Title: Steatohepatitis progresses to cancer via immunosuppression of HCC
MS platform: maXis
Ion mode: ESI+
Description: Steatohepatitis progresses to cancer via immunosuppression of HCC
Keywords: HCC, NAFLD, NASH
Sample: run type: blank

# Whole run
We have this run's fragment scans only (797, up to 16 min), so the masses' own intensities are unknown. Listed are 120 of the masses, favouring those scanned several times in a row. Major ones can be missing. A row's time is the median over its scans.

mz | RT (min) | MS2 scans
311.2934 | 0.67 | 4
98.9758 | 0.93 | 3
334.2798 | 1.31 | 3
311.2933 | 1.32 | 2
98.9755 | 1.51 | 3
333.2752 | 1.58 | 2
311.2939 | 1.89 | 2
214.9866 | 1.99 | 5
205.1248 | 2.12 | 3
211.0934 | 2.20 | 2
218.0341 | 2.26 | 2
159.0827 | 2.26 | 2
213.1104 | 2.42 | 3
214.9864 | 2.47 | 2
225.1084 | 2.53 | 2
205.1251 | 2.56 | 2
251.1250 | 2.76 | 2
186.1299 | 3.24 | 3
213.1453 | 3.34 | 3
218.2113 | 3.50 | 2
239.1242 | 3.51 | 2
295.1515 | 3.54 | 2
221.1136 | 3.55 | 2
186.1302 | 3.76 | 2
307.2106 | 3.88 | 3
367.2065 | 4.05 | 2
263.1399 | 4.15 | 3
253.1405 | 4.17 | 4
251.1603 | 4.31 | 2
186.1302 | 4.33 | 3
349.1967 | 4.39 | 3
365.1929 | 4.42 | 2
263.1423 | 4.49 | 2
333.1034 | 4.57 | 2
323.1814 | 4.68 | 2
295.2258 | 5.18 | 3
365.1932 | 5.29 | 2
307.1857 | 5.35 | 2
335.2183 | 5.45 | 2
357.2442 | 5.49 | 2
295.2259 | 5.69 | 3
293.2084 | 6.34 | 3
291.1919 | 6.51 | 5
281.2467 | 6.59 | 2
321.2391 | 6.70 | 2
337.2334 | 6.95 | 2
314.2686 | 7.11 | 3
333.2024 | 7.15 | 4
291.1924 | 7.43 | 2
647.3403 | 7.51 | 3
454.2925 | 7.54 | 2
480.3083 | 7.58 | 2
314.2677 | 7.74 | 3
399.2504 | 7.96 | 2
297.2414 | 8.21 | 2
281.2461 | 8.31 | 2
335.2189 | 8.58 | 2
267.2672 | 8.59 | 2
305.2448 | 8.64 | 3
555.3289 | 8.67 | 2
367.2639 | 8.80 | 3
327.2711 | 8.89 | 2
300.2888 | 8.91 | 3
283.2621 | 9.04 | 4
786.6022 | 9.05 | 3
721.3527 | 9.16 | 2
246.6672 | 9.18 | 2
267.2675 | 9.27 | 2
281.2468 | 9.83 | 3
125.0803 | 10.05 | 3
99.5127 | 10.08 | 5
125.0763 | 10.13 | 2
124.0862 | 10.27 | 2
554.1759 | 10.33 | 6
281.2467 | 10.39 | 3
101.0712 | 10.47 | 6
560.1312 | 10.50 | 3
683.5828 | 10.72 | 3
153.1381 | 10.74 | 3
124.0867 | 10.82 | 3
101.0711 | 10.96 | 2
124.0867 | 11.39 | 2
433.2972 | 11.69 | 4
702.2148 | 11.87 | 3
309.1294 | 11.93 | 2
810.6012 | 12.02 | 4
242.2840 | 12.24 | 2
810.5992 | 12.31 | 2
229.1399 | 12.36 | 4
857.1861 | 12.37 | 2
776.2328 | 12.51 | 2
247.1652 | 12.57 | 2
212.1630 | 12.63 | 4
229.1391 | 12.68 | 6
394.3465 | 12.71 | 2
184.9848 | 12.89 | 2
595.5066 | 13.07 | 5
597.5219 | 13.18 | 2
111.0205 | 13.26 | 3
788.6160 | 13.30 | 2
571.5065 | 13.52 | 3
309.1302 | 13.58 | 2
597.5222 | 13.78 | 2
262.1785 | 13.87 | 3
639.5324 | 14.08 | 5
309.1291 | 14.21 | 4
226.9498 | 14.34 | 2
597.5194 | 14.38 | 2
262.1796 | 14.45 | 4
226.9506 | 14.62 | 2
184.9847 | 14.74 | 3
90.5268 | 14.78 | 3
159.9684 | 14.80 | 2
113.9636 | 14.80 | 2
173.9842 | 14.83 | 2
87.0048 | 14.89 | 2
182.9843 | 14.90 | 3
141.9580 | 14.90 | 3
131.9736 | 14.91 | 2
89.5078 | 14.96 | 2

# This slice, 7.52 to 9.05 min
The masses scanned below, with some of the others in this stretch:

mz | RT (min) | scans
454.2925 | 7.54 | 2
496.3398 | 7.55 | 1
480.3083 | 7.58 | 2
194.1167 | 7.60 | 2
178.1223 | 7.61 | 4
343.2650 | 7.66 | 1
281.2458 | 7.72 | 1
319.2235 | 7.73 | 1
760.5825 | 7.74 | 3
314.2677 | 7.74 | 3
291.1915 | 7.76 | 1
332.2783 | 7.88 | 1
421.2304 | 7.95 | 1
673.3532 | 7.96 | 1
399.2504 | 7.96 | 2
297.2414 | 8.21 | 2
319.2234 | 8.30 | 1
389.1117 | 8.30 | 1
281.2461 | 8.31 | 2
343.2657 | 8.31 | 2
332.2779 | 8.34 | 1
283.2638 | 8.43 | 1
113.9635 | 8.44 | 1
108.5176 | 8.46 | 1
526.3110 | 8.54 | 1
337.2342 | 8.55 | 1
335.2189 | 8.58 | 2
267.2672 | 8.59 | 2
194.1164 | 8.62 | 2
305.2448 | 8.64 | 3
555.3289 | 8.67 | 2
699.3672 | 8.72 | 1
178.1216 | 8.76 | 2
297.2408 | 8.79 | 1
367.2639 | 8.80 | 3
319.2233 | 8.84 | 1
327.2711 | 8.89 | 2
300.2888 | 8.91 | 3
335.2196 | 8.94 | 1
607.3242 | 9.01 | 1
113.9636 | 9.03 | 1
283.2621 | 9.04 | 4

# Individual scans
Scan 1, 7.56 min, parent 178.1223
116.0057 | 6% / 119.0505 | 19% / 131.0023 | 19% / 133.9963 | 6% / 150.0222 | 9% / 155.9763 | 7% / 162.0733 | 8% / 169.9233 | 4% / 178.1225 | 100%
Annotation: The ion is C11H16NO+. This scan alone may not settle the call.

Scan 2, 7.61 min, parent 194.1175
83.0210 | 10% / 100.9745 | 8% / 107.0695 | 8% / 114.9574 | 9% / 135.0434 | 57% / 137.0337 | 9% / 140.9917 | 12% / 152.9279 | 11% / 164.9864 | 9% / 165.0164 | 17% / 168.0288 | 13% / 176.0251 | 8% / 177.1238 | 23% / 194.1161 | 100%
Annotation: Best ion formula, uncertain: C11H16NO2+.

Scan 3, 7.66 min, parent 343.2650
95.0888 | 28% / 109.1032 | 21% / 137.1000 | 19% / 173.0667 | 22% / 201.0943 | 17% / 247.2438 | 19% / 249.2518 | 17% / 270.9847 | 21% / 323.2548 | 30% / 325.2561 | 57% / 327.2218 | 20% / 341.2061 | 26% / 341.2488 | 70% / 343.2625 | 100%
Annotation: Mass differences fit H2O to 325.2561. No formula scored well. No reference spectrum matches.

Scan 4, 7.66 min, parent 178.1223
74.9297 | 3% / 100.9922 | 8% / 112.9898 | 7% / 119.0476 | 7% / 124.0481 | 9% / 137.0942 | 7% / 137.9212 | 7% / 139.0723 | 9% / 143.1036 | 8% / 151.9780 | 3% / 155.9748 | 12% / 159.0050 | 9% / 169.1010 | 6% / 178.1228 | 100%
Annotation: Best ion formula, uncertain: C11H16NO+. This scan alone may not settle the call.

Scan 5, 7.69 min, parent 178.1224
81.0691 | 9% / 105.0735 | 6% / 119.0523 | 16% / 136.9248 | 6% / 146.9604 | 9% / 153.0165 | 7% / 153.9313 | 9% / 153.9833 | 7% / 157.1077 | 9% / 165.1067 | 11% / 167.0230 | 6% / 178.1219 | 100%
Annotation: Best ion formula, uncertain: C11H16NO+. This scan alone may not settle the call.

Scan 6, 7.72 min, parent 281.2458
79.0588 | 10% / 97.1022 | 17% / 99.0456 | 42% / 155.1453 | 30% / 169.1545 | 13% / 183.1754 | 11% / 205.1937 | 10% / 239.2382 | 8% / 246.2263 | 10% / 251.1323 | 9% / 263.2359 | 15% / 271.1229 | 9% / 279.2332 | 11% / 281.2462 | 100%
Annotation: The ion is C18H33O2+. This scan alone may not settle the call.

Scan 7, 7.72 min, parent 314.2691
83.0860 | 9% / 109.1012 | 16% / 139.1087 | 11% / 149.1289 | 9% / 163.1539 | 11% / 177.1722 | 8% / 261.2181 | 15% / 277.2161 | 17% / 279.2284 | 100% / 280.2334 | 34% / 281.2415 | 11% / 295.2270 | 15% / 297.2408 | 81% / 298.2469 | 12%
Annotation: Best ion formula, uncertain: C18H36NO3+.

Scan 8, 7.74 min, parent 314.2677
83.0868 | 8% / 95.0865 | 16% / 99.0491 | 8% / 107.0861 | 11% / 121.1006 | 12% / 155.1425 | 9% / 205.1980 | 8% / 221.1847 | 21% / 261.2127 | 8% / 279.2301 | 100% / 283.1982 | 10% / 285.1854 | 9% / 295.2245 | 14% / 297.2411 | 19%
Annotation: Best ion formula, uncertain: C18H36NO3+.
Annotated peaks:
  297.2411 = C18H33O3+
  279.2301 = C18H31O2+
  155.1425 = C10H19O+
  121.1006 = C9H13+
  107.0861 = C8H11+
  95.0865 = C7H11+
  83.0868 = C6H11+

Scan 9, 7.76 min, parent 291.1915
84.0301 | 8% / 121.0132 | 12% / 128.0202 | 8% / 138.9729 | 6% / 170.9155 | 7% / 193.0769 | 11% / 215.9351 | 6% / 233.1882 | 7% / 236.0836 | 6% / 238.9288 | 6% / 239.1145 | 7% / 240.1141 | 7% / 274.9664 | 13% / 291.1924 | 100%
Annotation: Best ion formula, uncertain: C16H28NaO3+. Another ion of the same compound would help confirm this.

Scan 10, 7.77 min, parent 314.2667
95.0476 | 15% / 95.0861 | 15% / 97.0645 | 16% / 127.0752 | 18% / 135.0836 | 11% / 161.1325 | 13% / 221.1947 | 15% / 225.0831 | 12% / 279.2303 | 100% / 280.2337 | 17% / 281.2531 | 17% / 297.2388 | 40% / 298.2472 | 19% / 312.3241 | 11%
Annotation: Best ion formula, uncertain: C18H36NO3+. This scan alone may not settle the call.
Annotated peaks:
  279.2303 = C18H31O2+
  161.1325 = C12H17+
  127.0752 = C7H11O2+
  97.0645 = C6H9O+
  95.0861 = C7H11+
  95.0476 = C6H7O+

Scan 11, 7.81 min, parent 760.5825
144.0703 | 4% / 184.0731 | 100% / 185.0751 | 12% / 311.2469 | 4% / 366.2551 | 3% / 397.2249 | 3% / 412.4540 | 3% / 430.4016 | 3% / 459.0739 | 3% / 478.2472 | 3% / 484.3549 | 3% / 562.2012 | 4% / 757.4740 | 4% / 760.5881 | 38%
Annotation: [M+H]+ of PC 34:1, C42H82NO8P (rule-based lipid annotation). Only the total of carbons and double bonds is known.
Annotated peaks:
  760.5881 = C42H83NO8P+ precursor
  184.0731 = C5H15NO4P+

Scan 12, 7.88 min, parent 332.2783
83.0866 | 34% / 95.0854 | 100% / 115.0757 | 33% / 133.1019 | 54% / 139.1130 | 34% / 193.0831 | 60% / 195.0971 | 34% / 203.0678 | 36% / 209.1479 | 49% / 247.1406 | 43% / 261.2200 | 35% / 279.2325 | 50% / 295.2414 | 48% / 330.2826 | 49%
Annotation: Low-mass fragments fit 83.0866 C6H11+. No formula scored well. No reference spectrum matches.

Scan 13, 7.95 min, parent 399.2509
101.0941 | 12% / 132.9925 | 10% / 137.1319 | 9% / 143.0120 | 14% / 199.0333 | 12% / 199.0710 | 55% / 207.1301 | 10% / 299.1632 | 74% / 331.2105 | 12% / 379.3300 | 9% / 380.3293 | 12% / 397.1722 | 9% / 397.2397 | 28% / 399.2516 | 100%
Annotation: Tentatively Tri(butoxyethyl)phosphate, CCCCOCCOP(=O)(OCCOCCCC)OCCOCCCC or a related isomer (C18H39O7P, [M+H]+).

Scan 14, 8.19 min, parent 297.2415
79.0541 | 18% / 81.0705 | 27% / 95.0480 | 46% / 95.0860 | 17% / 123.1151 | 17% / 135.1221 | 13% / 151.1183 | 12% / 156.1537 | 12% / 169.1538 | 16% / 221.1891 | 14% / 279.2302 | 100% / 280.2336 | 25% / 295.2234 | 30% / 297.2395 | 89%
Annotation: The ion is C18H33O3+.
Annotated peaks:
  297.2395 = C18H33O3+ precursor
  279.2302 = C18H31O2+
  221.1891 = C15H25O+
  123.1151 = C9H15+
  95.0860 = C7H11+
  95.0480 = C6H7O+
  81.0705 = C6H9+
  79.0541 = C6H7+

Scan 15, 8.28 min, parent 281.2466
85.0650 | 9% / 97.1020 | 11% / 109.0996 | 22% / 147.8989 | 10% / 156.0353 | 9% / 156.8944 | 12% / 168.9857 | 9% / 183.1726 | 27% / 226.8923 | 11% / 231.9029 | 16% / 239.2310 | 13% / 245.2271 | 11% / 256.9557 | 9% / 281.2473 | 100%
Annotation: Best ion formula, uncertain: C18H33O2+.

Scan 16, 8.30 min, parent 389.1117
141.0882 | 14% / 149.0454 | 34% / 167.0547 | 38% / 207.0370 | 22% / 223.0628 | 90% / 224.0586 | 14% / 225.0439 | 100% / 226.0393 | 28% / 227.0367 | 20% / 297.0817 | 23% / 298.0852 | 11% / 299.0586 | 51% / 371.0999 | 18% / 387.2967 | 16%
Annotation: Mass differences fit H2O to 371.0999. No formula scored well. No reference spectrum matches.

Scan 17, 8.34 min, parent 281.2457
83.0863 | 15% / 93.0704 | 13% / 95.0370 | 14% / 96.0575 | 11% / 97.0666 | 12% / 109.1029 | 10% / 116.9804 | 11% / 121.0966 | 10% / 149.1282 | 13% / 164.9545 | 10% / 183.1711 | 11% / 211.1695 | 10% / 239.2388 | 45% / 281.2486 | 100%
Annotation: Best ion formula, uncertain: C18H33O2+. This scan alone may not settle the call.

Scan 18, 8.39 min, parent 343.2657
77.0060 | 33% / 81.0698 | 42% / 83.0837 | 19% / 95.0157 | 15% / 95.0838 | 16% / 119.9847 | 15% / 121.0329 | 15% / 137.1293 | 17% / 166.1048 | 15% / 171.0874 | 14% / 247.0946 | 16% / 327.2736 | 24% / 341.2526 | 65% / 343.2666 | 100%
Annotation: No formula scored well. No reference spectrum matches.

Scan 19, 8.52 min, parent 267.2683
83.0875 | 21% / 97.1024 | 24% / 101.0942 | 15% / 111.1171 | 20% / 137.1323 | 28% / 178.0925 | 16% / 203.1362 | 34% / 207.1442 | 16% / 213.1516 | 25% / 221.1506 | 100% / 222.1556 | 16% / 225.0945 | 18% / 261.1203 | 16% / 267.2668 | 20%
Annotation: Low-mass fragments fit 111.1171 C8H15+, 97.1024 C7H13+. No formula scored well. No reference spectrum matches.

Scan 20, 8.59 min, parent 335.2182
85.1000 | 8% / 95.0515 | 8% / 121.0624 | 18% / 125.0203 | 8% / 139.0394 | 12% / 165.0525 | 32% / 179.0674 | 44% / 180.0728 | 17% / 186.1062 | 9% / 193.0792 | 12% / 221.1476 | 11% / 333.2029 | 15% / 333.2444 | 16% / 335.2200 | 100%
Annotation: Low-mass fragments fit 85.1000 C6H13+. No formula scored well. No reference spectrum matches.

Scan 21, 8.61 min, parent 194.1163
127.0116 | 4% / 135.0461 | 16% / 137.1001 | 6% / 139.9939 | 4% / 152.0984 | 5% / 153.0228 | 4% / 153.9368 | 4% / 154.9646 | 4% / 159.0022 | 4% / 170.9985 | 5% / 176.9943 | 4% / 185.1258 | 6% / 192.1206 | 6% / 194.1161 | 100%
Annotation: The ion is C11H16NO2+. This scan alone may not settle the call.

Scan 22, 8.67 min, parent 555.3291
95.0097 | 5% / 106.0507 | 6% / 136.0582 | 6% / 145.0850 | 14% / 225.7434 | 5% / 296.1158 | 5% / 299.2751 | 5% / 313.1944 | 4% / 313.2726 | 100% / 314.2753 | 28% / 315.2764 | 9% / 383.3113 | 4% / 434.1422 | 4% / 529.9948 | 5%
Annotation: Best ion formula, uncertain: C26H52O10P+.
Annotated peaks:
  383.3113 = C23H43O4+
  313.2726 = C19H37O3+
  299.2751 = C22H35+
  145.0850 = C7H13O3+

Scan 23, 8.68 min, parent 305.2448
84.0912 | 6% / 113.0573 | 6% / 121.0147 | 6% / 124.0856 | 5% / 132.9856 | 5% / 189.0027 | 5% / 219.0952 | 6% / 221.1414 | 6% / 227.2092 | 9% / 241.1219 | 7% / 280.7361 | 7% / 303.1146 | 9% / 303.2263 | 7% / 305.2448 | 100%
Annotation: The ion is C18H34NaO2+. Another ion of the same compound would help confirm this.

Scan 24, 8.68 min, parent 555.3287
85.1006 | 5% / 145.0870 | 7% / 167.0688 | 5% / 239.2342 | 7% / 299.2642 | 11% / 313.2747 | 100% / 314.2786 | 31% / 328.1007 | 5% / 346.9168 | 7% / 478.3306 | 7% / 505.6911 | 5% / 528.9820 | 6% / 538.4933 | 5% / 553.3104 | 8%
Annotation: Best ion formula, uncertain: C26H52O10P+.
Annotated peaks:
  313.2747 = C19H37O3+
  239.2342 = C16H31O+
  167.0688 = C9H11O3+
  145.0870 = C7H13O3+
  85.1006 = C6H13+

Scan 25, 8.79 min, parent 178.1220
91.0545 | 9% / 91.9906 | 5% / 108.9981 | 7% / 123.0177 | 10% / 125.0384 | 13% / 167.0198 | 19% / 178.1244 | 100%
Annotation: The ion is C11H16NO+. This scan alone may not settle the call.

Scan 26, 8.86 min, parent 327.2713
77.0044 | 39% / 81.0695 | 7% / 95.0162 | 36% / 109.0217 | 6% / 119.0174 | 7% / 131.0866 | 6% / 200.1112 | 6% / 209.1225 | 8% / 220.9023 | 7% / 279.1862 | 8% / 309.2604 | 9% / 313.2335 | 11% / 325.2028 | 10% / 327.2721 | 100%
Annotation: Mass differences fit H2O to 309.2604. No formula scored well. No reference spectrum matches.

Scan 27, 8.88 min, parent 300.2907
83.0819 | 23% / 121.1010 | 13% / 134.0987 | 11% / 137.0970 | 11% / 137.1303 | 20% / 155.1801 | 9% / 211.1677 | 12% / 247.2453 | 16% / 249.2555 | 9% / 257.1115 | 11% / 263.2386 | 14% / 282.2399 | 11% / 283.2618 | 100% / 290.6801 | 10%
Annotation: Best ion formula, uncertain: C18H38NO2+.
Annotated peaks:
  283.2618 = C18H35O2+
  155.1801 = C11H23+
  137.0970 = C9H13O+
  121.1010 = C9H13+

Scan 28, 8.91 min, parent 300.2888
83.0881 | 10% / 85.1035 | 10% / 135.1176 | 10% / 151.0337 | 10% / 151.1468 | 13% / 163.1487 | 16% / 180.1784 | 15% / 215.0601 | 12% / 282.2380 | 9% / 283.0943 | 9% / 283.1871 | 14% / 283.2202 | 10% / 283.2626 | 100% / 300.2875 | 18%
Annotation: The ion is C18H38NO2+.
Annotated peaks:
  300.2875 = C18H38NO2+ precursor
  283.2626 = C18H35O2+
  163.1487 = C12H19+
  151.1468 = C11H19+
  135.1176 = C10H15+

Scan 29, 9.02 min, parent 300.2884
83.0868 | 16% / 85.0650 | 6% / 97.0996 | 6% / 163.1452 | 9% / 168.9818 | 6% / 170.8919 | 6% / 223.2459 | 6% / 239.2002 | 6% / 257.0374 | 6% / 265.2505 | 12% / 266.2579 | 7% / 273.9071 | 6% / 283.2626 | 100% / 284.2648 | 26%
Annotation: The ion is C18H38NO2+.
Annotated peaks:
  283.2626 = C18H35O2+
  265.2505 = C18H33O+
  97.0996 = C7H13+
  85.0650 = C5H9O+
  83.0868 = C6H11+

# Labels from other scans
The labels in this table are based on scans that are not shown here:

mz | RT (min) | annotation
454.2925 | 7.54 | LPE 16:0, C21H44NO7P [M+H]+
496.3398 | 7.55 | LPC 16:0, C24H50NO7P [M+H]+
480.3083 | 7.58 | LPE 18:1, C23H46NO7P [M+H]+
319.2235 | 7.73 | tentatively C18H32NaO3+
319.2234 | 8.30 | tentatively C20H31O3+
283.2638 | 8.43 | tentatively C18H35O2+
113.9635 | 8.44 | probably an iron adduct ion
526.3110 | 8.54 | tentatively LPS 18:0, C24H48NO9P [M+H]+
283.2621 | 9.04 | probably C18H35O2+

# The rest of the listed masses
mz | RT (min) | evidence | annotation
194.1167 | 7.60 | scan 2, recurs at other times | tentatively C11H16NO2+ (perhaps background, or a peak's tail)
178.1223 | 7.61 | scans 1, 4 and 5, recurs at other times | probably C11H16NO+ (perhaps background, or a peak's tail)
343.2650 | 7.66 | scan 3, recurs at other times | not assigned (perhaps background, or a peak's tail)
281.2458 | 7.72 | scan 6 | probably C18H33O2+
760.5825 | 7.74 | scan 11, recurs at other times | PC 34:1, C42H82NO8P [M+H]+ (perhaps background, or a peak's tail)
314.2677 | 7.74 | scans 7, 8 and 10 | tentatively C18H36NO3+
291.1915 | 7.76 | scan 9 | tentatively C16H28NaO3+
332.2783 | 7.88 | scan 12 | not assigned
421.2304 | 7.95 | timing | probably [M+Na]+ of the molecule that gives 399.2504 (tentatively Tri(butoxyethyl)phosphate or an isomer), usually a lab contaminant
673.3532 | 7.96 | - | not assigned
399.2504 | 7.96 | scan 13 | tentatively Tri(butoxyethyl)phosphate or an isomer, C18H39O7P [M+H]+, usually a lab contaminant
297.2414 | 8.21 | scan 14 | C18H33O3+
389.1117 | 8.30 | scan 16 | not assigned
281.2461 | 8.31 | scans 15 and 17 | tentatively C18H33O2+
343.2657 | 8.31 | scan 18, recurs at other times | not assigned (perhaps background, or a peak's tail)
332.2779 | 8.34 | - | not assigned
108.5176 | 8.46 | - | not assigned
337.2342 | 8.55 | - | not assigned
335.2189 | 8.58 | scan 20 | not assigned
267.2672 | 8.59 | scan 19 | not assigned
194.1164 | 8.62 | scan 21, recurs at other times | probably C11H16NO2+ (perhaps background, or a peak's tail)
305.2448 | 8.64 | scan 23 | probably C18H34NaO2+
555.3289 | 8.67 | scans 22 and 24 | tentatively C26H52O10P+
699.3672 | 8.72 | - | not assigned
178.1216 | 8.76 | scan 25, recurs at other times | probably C11H16NO+ (perhaps background, or a peak's tail)
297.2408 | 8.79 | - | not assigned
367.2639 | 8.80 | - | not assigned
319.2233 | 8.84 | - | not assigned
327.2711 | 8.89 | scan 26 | not assigned
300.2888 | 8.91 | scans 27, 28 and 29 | tentatively C18H38NO2+
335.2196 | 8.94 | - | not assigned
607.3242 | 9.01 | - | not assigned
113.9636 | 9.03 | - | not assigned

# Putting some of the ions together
- At 7.96 min, 2 masses probably come from one molecule, tentatively Tri(butoxyethyl)phosphate or an isomer (C18H39O7P), usually a lab contaminant: 399.2504 [M+H]+ and 421.2304 [M+Na]+.